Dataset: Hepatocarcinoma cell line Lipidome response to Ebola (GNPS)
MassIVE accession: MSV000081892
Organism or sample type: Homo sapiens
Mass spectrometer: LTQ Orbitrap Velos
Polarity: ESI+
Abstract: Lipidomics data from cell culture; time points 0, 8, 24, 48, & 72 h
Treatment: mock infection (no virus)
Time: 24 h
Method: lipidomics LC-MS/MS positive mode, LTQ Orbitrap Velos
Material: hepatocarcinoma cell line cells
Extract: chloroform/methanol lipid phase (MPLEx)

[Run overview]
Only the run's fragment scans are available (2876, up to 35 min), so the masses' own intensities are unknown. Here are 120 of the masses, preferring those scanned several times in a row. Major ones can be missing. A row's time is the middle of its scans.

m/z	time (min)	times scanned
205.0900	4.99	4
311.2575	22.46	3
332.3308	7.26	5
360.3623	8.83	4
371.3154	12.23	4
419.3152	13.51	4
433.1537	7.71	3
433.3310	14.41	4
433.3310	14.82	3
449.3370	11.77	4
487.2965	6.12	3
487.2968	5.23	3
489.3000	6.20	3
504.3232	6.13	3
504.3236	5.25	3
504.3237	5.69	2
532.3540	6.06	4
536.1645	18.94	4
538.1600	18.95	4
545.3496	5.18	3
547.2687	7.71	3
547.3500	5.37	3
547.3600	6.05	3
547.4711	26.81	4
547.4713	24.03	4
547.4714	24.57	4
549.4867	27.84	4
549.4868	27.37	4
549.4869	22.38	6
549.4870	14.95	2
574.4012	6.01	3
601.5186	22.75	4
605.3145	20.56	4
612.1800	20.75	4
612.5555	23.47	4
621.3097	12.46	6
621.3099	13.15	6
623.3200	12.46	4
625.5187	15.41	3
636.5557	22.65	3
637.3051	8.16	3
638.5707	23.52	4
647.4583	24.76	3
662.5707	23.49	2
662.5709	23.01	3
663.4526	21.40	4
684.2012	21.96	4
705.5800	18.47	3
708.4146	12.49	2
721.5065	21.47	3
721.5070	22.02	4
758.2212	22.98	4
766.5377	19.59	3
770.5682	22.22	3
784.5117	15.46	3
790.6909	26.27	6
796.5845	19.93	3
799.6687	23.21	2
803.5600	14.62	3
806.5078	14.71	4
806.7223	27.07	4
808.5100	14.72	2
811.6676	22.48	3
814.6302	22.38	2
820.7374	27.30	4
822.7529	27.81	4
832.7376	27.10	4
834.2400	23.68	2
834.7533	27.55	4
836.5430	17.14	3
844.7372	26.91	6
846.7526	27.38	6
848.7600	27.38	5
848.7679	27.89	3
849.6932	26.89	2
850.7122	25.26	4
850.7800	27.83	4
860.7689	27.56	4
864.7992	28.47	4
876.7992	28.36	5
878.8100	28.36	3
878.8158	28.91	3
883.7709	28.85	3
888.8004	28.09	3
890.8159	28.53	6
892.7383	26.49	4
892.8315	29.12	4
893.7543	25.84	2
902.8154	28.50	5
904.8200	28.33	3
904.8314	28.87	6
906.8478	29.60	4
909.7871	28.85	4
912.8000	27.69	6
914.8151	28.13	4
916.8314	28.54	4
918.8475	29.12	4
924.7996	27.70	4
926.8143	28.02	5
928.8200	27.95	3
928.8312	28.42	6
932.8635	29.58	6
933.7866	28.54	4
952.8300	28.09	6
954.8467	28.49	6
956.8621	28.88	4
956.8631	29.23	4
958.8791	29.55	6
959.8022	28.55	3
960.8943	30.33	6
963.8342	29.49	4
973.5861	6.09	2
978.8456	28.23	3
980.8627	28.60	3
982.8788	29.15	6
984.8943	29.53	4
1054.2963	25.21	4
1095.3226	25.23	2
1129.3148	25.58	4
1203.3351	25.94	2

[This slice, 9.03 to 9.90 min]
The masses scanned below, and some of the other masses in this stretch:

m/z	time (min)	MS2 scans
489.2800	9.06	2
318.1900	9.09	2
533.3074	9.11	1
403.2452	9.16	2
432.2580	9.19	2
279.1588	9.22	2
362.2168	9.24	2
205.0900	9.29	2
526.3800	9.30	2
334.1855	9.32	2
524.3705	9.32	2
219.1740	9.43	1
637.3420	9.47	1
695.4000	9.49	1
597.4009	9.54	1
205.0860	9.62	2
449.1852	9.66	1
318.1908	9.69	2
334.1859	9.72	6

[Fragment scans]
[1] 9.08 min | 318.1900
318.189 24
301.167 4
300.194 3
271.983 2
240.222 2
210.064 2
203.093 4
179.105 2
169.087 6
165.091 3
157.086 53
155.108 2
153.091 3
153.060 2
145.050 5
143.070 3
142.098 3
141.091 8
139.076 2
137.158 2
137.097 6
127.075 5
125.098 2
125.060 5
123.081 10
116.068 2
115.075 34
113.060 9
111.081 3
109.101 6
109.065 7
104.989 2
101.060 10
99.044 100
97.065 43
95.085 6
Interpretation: C15H28NO6+; most likely C15H24O6 as [M+NH4]+. No structure assigned. Estimated probability 0.93.
Annotated peaks: 318.189 C15H28NO6+ (precursor) | 169.087 C9H13O3+ | 157.086 C8H13O3+ | 145.050 C6H9O4+ | 141.091 C8H13O2+ | 137.097 C9H13O+ | 127.075 C7H11O2+ | 125.060 C7H9O2+ | 123.081 C8H11O+ | 115.075 C6H11O2+ | 113.060 C6H9O2+ | 109.101 C8H13+ | 109.065 C7H9O+ | 101.060 C5H9O2+ | 99.044 C5H7O2+ | 97.065 C6H9O+ | 95.085 C7H11+

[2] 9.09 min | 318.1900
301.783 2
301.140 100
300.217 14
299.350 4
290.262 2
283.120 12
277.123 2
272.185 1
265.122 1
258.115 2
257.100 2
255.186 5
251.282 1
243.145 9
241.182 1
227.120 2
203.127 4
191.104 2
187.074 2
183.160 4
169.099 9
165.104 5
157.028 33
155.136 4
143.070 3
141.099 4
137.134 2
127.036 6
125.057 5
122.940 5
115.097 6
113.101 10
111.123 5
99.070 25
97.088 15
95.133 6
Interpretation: Ion formula C15H28NO6+; adduct and structure open. This scan alone may not settle the call. Much of the strong signal is not assigned to this ion.

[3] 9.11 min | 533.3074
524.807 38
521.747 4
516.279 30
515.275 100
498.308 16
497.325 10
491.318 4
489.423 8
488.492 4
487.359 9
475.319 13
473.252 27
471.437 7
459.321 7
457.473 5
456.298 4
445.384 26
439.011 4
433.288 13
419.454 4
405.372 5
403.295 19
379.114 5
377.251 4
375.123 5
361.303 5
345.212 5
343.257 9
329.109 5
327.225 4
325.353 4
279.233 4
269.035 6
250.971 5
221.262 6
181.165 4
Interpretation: Tentative composition C30H45O8+. This scan alone may not settle the call. Much of the strong signal is not assigned to this ion.

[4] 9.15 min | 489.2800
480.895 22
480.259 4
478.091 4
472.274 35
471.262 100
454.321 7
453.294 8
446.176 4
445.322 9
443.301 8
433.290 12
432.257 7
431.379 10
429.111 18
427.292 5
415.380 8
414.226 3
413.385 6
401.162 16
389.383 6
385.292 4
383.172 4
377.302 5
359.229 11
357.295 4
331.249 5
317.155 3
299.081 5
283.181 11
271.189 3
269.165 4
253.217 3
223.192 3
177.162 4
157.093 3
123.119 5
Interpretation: Tentative composition C26H42NaO7+. This scan alone may not settle the call.

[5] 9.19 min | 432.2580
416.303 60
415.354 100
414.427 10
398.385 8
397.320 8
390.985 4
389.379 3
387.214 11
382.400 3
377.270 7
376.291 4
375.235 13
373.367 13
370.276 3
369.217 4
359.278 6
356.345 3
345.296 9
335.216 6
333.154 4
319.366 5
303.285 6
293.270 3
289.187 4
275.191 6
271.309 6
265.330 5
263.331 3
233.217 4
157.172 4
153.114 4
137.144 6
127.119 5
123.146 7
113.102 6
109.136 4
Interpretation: Tentative composition C21H38NO8+. This scan alone may not settle the call. Much of the strong signal is not assigned to this ion.

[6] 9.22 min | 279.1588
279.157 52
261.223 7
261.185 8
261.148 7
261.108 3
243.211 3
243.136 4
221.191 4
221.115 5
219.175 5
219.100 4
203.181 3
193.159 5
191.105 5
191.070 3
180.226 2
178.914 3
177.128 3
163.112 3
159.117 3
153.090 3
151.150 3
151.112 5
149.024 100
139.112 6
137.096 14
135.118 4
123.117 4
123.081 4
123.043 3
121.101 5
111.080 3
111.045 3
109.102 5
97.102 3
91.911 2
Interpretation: C16H23O4+; most likely C16H22O4 as [M+H]+. No structure assigned. Estimated probability 0.92. Likely class: Benzene and substituted derivatives.
Annotated peaks: 279.157 C16H23O4+ (precursor) | 261.148 C16H21O3+ (loss of H2O) | 193.159 C13H21O+ (loss of C3H2O3) | 151.112 C10H15O+ | 149.024 C8H5O3+ | 139.112 C9H15O+ | 137.096 C9H13O+ | 123.117 C9H15+ | 121.101 C9H13+ | 109.102 C8H13+
Structure candidates for C16H22O4 [M+H]+, most likely first: Dibutyl phthalate, CCCCOC(=O)c1ccccc1C(=O)OCCCC: 0.09 | Diisobutyl phthalate, CC(C)COC(=O)c1ccccc1C(=O)OCC(C)C: 0.04 | Octyl hydrogen phthalate, CCCCCCCCOC(=O)c1ccccc1C(=O)O: 0.03 | something else: 0.84

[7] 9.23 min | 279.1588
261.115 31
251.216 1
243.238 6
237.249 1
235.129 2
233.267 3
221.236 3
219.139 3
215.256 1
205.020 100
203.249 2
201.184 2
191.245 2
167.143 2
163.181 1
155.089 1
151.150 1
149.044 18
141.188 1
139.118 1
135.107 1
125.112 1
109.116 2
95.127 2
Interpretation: Ion formula C16H23O4+; adduct and structure open. This scan alone may not settle the call. Much of the strong signal is not assigned to this ion.

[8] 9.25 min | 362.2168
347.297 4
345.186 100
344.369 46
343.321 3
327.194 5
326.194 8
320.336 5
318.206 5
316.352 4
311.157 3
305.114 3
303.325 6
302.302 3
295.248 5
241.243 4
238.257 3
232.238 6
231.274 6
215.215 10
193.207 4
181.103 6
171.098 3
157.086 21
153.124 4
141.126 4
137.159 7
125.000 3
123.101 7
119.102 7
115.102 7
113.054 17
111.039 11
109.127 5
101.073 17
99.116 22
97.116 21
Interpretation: By mass alone: 157.086 C8H13O3+, 99.116 C7H15+.

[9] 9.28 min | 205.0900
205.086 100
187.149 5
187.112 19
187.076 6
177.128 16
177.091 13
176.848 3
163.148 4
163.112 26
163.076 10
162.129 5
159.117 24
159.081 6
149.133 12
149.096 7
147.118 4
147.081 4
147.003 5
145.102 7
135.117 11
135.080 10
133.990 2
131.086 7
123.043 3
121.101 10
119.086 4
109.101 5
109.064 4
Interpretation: By mass alone: 109.101 C8H13+.

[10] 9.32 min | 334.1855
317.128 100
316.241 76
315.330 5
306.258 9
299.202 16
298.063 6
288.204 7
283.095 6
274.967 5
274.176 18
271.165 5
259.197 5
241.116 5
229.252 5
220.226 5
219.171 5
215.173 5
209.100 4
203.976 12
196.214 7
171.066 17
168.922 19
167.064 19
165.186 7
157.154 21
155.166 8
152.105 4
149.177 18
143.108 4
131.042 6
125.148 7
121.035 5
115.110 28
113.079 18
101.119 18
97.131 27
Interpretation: Ion formula C15H28NO7+; adduct and structure open. This scan alone may not settle the call. Much of the strong signal is not assigned to this ion.

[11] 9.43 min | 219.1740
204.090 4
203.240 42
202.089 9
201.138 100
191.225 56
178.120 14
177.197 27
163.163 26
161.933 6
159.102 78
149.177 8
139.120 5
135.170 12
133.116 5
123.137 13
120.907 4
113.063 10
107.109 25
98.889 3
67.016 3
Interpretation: Tentative composition C15H23O+. This scan alone may not settle the call. Much of the strong signal is not assigned to this ion.

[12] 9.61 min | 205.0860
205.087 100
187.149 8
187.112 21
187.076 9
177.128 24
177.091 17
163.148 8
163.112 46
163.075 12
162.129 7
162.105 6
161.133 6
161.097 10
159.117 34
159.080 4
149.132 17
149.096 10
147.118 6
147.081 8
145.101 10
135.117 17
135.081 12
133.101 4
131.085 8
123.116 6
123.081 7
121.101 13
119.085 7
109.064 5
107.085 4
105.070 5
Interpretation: Tentative composition C12H13O3+. This scan alone may not settle the call.

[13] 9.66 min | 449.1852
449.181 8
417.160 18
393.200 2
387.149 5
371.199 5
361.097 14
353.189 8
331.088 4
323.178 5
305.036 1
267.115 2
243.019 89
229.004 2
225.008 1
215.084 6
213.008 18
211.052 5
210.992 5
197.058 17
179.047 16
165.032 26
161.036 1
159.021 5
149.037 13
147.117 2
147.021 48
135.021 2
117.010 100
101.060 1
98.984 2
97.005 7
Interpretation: Tentative composition C20H35O7P2+. Estimated probability 0.58.
Annotated peaks: 449.181 C20H35O7P2+ (precursor) | 417.160 C19H31O6P2+ (loss of CH4O) | 387.149 C18H29O5P2+ (loss of C2H6O2) | 361.097 C15H23O6P2+ (loss of C5H12O) | 353.189 C19H30O4P+ (loss of CH5O3P) | 323.178 C18H28O3P+ | 243.019 C6H13O6P2+ | 215.084 C10H16O3P+ | 213.008 C5H11O5P2+ | 211.052 C10H12O3P+ | 210.992 C5H9O5P2+ | 179.047 C6H12O4P+ | 165.032 C5H10O4P+ | 159.021 C6H8O3P+ | 149.037 C5H10O3P+ | 147.021 C5H8O3P+ | 97.005 CH6O3P+

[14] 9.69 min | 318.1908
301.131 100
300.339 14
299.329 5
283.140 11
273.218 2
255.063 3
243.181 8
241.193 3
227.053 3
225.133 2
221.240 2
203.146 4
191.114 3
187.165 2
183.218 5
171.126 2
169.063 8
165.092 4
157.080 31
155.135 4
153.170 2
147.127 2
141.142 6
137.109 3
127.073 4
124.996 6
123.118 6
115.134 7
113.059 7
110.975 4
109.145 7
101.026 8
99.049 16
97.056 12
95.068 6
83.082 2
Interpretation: Ion formula C15H28NO6+; adduct and structure open. This scan alone may not settle the call. Much of the strong signal is not assigned to this ion.

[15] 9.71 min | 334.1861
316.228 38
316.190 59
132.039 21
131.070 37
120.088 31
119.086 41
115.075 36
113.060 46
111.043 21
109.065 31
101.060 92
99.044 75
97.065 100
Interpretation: Tentative composition C15H28NO7+. The call may need more than this one scan. Estimated probability 0.82.
Annotated peaks: 131.070 C6H11O3+ | 119.086 C9H11+ | 115.075 C6H11O2+ | 113.060 C6H9O2+ | 109.065 C7H9O+ | 101.060 C5H9O2+ | 99.044 C5H7O2+ | 97.065 C6H9O+

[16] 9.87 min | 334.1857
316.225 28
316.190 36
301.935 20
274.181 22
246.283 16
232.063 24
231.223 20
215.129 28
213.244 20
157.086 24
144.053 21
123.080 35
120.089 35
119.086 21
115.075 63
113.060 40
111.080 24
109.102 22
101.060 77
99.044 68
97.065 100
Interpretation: Tentative composition C15H28NO7+. This scan alone may not settle the call. Estimated probability 0.80.
Annotated peaks: 215.129 C11H19O4+ | 157.086 C8H13O3+ | 123.080 C8H11O+ | 119.086 C9H11+ | 115.075 C6H11O2+ | 113.060 C6H9O2+ | 111.080 C7H11O+ | 109.102 C8H13+ | 101.060 C5H9O2+ | 99.044 C5H7O2+ | 97.065 C6H9O+

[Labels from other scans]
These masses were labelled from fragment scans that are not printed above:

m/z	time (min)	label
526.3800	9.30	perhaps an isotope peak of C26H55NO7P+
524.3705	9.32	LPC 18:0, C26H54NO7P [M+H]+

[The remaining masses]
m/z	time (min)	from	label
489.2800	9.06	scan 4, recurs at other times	tentatively C26H42NaO7+ (perhaps background, or a peak's tail)
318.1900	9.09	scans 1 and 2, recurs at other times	probably C15H24O6 [M+NH4]+ (perhaps background, or a peak's tail)
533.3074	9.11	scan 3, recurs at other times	tentatively C30H45O8+ (the spectrum may be mixed) (perhaps background, or a peak's tail)
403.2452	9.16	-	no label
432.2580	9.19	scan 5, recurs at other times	tentatively C21H38NO8+ (the spectrum may be mixed) (perhaps background, or a peak's tail)
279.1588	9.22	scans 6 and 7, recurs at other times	probably C16H22O4 [M+H]+ (perhaps background, or a peak's tail)
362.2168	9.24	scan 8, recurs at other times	no label (perhaps background, or a peak's tail)
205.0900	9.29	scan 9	no label
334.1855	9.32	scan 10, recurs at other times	probably C15H28NO7+ (the spectrum may be mixed) (perhaps background, or a peak's tail)
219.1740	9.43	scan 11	tentatively C15H23O+ (the spectrum may be mixed)
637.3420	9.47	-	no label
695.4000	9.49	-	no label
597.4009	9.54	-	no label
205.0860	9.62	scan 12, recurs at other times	tentatively C12H13O3+ (perhaps background, or a peak's tail)
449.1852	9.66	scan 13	tentatively C20H35O7P2+
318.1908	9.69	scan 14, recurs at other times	probably C15H28NO6+ (the spectrum may be mixed) (perhaps background, or a peak's tail)
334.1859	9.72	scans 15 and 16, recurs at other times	tentatively C15H28NO7+ (perhaps background, or a peak's tail)